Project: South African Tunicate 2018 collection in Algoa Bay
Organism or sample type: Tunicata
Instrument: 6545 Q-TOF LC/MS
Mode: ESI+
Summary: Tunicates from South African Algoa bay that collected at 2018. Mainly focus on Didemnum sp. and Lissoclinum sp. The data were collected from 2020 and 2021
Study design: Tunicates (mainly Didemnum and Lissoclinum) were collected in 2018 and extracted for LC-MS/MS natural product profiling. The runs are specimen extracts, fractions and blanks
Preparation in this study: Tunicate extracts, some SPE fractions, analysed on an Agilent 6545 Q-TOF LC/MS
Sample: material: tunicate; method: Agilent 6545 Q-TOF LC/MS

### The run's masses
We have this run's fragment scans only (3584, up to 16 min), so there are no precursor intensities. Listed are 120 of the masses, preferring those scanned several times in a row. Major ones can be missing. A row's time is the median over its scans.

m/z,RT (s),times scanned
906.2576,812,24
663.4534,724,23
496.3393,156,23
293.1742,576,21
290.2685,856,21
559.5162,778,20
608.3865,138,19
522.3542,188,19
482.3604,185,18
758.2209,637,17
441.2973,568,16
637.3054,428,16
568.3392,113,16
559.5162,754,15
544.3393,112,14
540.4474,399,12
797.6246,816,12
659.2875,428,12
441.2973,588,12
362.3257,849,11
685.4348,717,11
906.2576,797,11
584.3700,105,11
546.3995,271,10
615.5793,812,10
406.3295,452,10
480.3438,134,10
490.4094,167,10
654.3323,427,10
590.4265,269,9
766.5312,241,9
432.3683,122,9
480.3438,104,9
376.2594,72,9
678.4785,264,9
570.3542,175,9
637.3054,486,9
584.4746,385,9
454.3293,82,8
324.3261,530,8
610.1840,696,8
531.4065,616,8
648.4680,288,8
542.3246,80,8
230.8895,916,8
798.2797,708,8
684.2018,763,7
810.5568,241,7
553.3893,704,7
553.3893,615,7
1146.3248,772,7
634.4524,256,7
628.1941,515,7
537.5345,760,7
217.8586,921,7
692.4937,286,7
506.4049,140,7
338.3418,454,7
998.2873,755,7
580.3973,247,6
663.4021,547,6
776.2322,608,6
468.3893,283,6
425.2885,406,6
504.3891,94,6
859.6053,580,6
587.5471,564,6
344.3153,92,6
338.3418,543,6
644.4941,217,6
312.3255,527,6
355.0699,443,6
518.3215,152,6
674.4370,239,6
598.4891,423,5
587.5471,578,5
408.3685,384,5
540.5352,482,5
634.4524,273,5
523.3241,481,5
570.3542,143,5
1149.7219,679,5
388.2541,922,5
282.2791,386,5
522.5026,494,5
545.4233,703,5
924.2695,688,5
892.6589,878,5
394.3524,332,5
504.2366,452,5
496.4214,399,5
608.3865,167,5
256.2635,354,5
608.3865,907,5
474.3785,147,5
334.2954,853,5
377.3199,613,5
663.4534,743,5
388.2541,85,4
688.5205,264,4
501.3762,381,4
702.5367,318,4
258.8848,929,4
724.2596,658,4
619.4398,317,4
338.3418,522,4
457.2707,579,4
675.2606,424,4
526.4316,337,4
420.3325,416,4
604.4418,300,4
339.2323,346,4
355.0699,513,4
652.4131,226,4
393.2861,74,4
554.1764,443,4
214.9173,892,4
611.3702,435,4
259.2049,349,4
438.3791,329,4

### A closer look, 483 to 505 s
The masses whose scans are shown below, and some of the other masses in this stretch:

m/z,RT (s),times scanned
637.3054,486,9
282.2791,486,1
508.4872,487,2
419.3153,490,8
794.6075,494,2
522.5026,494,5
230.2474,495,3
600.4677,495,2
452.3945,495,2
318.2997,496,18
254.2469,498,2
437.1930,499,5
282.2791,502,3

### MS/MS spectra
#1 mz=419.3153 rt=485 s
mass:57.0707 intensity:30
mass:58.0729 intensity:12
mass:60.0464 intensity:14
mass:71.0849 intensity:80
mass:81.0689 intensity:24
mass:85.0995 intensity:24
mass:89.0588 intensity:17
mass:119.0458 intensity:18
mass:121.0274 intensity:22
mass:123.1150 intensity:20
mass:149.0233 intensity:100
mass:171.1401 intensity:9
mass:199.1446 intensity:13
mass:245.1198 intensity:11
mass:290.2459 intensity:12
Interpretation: Fragments with one fitting formula: 89.0588 C4H9O2+, 81.0689 C6H9+, 71.0849 C5H11+, 57.0707 C4H9+. Possible markers: 89.0588 (polyethylene glycol unit).

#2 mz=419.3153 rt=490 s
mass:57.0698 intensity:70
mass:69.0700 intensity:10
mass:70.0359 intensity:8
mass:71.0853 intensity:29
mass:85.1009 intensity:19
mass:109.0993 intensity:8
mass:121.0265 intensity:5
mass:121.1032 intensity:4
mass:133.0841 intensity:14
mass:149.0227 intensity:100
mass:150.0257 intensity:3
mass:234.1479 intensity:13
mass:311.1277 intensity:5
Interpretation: C26H42O4, seen as [M+H]+. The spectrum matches Diisononyl phthalate, CC(C)CCCCCCOC(=O)c1ccccc1C(=O)OCCCCCCC(C)C (MSI level 2). Regioisomers cannot be ruled out by MS2.
Assigned peaks: m/z 149.0227 C8H5O3+; m/z 85.1009 C6H13+; m/z 71.0853 C5H11+; m/z 57.0698 C4H9+

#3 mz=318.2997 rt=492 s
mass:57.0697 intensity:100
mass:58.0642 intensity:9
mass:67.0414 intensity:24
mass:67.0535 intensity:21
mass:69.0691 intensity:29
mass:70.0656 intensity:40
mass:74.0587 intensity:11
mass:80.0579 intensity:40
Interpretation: Tentative composition C18H40NO3+.
Assigned peaks: m/z 69.0691 C5H9+; m/z 67.0535 C5H7+; m/z 57.0697 C4H9+

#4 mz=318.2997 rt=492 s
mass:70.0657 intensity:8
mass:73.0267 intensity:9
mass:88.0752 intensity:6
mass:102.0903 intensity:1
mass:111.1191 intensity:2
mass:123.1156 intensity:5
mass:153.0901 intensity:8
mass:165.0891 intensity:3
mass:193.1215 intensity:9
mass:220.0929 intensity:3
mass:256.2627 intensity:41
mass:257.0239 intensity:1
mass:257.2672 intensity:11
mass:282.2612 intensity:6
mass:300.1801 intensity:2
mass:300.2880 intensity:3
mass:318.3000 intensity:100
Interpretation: Ion C18H40NO3+, likely [M+H]+ of C18H39NO3; structure open.
Assigned peaks: m/z 318.3000 C18H40NO3+ (precursor); m/z 300.2880 C18H38NO2+ (loss of H2O); m/z 256.2627 C16H34NO+ (loss of C2H6O2); m/z 88.0752 C4H10NO+; m/z 70.0657 C4H8N+

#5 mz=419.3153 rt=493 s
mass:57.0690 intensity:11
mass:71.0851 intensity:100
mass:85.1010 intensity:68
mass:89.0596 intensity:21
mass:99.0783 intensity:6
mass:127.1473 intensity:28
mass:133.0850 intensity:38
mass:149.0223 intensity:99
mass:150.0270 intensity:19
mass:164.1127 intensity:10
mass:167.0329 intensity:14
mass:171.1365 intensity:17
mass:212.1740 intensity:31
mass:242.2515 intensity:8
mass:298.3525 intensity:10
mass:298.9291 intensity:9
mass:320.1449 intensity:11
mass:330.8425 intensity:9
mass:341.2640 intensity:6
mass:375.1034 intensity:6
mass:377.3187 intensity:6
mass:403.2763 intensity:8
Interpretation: Ion C26H43O4+, likely [M+H]+ of C26H42O4; structure open. Likely class: Benzene and substituted derivatives.
Assigned peaks: m/z 167.0329 C8H7O4+; m/z 149.0223 C8H5O3+; m/z 127.1473 C9H19+; m/z 85.1010 C6H13+; m/z 71.0851 C5H11+; m/z 57.0690 C4H9+
Chance of each structure for C26H42O4 [M+H]+: Diisononyl phthalate, CC(C)CCCCCCOC(=O)c1ccccc1C(=O)OCCCCCCC(C)C, p=0.24; Bis(3,5,5-trimethylhexyl) phthalate, CC(CCOC(=O)c1ccccc1C(=O)OCCC(C)CC(C)(C)C)CC(C)(C)C, p=0.10; bis(4,5,5-trimethylhexyl) benzene-1,2-dicarboxylate, CC(CCCOC(=O)c1ccccc1C(=O)OCCCC(C)C(C)(C)C)C(C)(C)C, p=0.10; bis(4,6-dimethylheptyl) benzene-1,2-dicarboxylate, CC(C)CC(C)CCCOC(=O)c1ccccc1C(=O)OCCCC(C)CC(C)C, p=0.06; bis(2,6-dimethylheptyl) benzene-1,2-dicarboxylate, CC(C)CCCC(C)COC(=O)c1ccccc1C(=O)OCC(C)CCCC(C)C, p=0.06; none of these, p=0.44

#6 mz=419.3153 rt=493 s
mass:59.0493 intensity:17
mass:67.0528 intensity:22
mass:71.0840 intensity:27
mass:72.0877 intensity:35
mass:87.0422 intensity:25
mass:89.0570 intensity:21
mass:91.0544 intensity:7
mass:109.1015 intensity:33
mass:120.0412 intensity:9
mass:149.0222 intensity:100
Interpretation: Ion C26H43O4+, likely [M+H]+ of C26H42O4; structure open. Likely class: Benzene and substituted derivatives.
Assigned peaks: m/z 149.0222 C8H5O3+; m/z 109.1015 C8H13+; m/z 91.0544 C7H7+; m/z 59.0493 C3H7O+
Chance of each structure for C26H42O4 [M+H]+: Diisononyl phthalate, CC(C)CCCCCCOC(=O)c1ccccc1C(=O)OCCCCCCC(C)C, p=0.14; bis(4,5-dimethylheptyl) benzene-1,2-dicarboxylate, CCC(C)C(C)CCCOC(=O)c1ccccc1C(=O)OCCCC(C)C(C)CC, p=0.05; Octyl decyl phthalate, CCCCCCCCCCOC(=O)c1ccccc1C(=O)OCCCCCCCC, p=0.04; Dinonyl phthalate, CCCCCCCCCOC(=O)c1ccccc1C(=O)OCCCCCCCCC, p=0.03; none of these, p=0.74

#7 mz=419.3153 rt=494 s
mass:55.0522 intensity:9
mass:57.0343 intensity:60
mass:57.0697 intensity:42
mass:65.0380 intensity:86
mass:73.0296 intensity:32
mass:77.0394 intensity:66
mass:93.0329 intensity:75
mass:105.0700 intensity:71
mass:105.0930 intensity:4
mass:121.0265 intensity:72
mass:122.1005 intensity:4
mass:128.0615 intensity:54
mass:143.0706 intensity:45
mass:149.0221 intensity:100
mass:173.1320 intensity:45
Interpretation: Ion C26H43O4+, likely [M+H]+ of C26H42O4; structure open.
Assigned peaks: m/z 173.1320 C13H17+; m/z 143.0706 C7H11O3+; m/z 128.0615 C10H8+•; m/z 105.0700 C8H9+; m/z 93.0329 C6H5O+; m/z 77.0394 C6H5+; m/z 65.0380 C5H5+; m/z 57.0697 C4H9+; m/z 57.0343 C3H5O+
Chance of each structure for C26H42O4 [M+H]+: Diisononyl phthalate, CC(C)CCCCCCOC(=O)c1ccccc1C(=O)OCCCCCCC(C)C, p=0.11; Octyl decyl phthalate, CCCCCCCCCCOC(=O)c1ccccc1C(=O)OCCCCCCCC, p=0.04; Bis(3,5,5-trimethylhexyl) phthalate, CC(CCOC(=O)c1ccccc1C(=O)OCCC(C)CC(C)(C)C)CC(C)(C)C, p=0.04; Dinonyl phthalate, CCCCCCCCCOC(=O)c1ccccc1C(=O)OCCCCCCCCC, p=0.04; none of these, p=0.77

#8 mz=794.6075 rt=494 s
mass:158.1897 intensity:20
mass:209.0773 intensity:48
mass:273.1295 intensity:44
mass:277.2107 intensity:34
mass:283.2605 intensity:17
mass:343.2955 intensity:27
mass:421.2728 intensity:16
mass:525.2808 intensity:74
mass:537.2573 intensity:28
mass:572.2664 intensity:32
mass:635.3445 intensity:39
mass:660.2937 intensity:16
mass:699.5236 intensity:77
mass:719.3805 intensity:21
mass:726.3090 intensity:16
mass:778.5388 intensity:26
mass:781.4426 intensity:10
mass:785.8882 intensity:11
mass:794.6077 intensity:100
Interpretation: Tentative composition C46H85NO7P+. A better scan would help confirm this.

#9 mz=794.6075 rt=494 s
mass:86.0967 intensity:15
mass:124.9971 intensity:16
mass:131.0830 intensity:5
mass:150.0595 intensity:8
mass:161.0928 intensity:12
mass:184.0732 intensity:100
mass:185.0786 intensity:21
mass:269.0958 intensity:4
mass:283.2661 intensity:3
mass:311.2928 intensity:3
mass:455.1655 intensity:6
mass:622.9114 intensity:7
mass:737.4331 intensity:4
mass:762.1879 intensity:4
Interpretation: ether phosphatidylcholine; PC O-38:5; C46H84NO7P; [M+H]+. Only the total of carbons and double bonds is known.
Assigned peaks: m/z 269.0958 C20H13O+; m/z 184.0732 C5H15NO4P+; m/z 86.0967 C5H12N+

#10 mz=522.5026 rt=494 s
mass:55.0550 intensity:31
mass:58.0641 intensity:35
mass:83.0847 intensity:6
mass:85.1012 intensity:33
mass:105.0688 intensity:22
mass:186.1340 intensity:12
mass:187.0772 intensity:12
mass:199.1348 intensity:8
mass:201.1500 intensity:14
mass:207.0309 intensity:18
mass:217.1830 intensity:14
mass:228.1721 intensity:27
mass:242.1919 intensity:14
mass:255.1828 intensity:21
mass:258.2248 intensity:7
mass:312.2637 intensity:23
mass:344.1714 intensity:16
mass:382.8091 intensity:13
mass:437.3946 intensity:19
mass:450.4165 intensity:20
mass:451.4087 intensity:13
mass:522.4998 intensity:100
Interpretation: Fragments with one fitting formula: 85.1012 C6H13+, 83.0847 C6H11+, 55.0550 C4H7+.

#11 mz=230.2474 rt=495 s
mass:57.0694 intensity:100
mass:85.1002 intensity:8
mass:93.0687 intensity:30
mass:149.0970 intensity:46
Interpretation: The ion is C14H32NO+.
Assigned peaks: m/z 85.1002 C6H13+; m/z 57.0694 C4H9+

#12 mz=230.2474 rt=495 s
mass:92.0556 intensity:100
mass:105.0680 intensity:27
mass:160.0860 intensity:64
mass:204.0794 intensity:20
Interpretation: Tentative composition C14H32NO+. Much of the strong signal is not assigned to this ion.

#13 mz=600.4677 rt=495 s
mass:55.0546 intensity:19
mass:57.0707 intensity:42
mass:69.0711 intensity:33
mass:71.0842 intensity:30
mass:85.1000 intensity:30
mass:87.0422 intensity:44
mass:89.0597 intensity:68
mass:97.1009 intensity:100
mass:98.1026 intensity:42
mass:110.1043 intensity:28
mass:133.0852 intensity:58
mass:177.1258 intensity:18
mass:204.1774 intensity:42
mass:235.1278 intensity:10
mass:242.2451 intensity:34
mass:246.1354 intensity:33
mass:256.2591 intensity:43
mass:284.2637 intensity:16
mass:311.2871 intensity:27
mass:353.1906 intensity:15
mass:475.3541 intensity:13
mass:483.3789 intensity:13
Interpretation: [M+NH4]+ of C30H62O10; a weak lead is Polidocanol, CCCCCCCCCCCCOCCOCCOCCOCCOCCOCCOCCOCCOCCO or something close to it.

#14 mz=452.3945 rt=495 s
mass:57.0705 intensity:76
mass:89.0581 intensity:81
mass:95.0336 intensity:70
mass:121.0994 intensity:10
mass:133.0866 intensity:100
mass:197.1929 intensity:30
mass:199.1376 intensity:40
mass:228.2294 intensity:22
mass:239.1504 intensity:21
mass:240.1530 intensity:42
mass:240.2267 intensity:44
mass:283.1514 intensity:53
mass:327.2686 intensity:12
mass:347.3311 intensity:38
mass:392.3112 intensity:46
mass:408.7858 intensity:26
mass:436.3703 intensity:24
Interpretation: Tentative composition C24H54NO6+. This spectrum alone may not be enough to confirm it.

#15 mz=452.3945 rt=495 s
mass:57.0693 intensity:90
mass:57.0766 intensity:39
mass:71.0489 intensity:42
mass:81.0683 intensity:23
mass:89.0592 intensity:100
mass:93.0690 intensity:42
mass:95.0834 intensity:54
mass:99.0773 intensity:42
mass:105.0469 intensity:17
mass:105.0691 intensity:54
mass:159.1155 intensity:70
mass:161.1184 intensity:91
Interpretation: Fragments with one fitting formula: 105.0691 C8H9+, 93.0690 C7H9+, 89.0592 C4H9O2+, 57.0693 C4H9+. Possible markers: 89.0592 (polyethylene glycol unit).

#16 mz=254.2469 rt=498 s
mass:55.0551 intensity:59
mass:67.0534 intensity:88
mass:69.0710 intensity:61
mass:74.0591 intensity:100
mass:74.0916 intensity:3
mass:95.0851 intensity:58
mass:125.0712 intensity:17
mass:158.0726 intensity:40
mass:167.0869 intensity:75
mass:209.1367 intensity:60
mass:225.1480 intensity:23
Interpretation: Fragments with one fitting formula: 95.0851 C7H11+, 74.0591 C3H8NO+, 67.0534 C5H7+, 55.0551 C4H7+.

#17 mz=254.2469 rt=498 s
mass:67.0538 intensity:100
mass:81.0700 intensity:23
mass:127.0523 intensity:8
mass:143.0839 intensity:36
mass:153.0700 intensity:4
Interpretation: Tentative composition C16H32NO+.
Assigned peaks: m/z 81.0700 C6H9+; m/z 67.0538 C5H7+

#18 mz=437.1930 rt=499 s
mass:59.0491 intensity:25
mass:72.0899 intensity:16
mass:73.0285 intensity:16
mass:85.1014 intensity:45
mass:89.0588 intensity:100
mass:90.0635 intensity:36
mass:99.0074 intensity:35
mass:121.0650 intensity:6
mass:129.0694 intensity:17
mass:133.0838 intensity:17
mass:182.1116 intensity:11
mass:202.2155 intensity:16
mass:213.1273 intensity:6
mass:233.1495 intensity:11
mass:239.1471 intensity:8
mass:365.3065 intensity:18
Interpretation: Tentatively Eplerenone, COC(=O)C1CC2=CC(=O)CCC2(C)C23OC2CC2(C)C(CCC24CCC(=O)O4)C13 (C24H30O6, [M+Na]+). A better scan would help confirm this.
Assigned peaks: m/z 213.1273 C15H17O+; m/z 129.0694 C10H9+; m/z 121.0650 C8H9O+; m/z 99.0074 C4H3O3+; m/z 85.1014 C6H13+; m/z 73.0285 C3H5O2+; m/z 59.0491 C3H7O+
Chance of each structure for C24H30O6 [M+Na]+: Eplerenone, COC(=O)C1CC2=CC(=O)CCC2(C)C23OC2CC2(C)C(CCC24CCC(=O)O4)C13, p=0.64; none of these, p=0.36

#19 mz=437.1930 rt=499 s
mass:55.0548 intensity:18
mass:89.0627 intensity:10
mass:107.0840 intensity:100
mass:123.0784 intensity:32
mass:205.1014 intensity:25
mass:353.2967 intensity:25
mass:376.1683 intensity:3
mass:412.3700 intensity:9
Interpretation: Tentative composition C24H30NaO6+. A better scan would help confirm this.
Assigned peaks: m/z 205.1014 C16H13+; m/z 123.0784 C6H12NaO+; m/z 55.0548 C4H7+
Chance of each structure for C24H30O6 [M+Na]+: Eplerenone, COC(=O)C1CC2=CC(=O)CCC2(C)C23OC2CC2(C)C(CCC24CCC(=O)O4)C13, p=0.23; none of these, p=0.77

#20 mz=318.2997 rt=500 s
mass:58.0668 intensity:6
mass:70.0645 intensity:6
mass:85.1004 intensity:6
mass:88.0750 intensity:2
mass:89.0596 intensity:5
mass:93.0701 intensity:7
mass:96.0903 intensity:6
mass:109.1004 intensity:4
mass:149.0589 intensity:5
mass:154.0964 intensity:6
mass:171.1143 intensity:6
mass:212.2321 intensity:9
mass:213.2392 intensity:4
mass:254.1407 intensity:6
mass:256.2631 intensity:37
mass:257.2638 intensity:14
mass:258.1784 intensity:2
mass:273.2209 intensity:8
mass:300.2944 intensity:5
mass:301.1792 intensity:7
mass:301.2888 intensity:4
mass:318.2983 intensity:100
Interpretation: The ion is C18H40NO3+.

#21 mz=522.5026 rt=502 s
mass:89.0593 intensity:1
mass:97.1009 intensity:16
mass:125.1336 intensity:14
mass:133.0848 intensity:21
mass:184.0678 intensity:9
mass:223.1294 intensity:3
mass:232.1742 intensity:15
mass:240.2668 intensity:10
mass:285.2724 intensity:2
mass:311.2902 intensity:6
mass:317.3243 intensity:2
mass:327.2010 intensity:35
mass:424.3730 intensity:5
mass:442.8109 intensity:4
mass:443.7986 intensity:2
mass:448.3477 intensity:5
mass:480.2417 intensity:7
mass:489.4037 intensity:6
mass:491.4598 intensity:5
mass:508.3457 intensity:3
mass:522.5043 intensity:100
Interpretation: Mass differences fit CH5N to 491.4598. Fragments with one fitting formula: 97.1009 C7H13+.

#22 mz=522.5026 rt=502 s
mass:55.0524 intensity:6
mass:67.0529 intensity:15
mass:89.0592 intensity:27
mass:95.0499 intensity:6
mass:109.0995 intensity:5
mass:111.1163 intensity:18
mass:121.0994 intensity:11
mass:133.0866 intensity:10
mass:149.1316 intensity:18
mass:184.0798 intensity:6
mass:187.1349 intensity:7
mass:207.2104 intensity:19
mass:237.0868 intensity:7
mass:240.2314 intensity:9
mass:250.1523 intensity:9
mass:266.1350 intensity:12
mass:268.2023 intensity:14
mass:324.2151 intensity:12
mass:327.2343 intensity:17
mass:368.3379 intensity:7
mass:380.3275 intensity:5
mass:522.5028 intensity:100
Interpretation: Fragments with one fitting formula: 149.1316 C11H17+, 133.0866 C6H13O3+, 111.1163 C8H15+, 95.0499 C6H7O+, 89.0592 C4H9O2+. Possible markers: 133.0866 (polyethylene glycol unit), 89.0592 (polyethylene glycol unit).

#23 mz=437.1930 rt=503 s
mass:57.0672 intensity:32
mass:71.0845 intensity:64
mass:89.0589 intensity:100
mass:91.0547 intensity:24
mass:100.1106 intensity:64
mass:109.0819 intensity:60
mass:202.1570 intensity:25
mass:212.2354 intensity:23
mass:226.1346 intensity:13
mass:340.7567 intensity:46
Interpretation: Tentative composition C24H30NaO6+. A better scan would help confirm this.

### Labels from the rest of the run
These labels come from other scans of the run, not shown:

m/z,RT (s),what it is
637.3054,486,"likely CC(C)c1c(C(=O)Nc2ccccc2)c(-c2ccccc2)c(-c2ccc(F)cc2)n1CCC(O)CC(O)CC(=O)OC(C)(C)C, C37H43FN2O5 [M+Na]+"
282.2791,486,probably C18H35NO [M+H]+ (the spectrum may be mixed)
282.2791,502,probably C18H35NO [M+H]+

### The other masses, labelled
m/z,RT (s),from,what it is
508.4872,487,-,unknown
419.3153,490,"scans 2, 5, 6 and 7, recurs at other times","putatively Diisononyl phthalate or an isomer, C26H42O4 [M+H]+, usually a lab contaminant (perhaps background, or a peak's tail)"
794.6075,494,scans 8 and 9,"PC O-38:5, C46H84NO7P [M+H]+"
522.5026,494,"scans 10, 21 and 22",unknown
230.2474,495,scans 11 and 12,C14H32NO+
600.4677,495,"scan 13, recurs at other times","tentatively Polidocanol or an isomer, C30H62O10 [M+NH4]+, usually a lab contaminant (perhaps background, or a peak's tail)"
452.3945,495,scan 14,tentatively C24H54NO6+
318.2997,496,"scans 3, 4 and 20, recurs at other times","probably C18H39NO3 [M+H]+ (perhaps background, or a peak's tail)"
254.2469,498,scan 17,tentatively C16H32NO+
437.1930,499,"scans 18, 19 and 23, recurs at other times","tentatively Eplerenone, C24H30O6 [M+Na]+ (perhaps background, or a peak's tail)"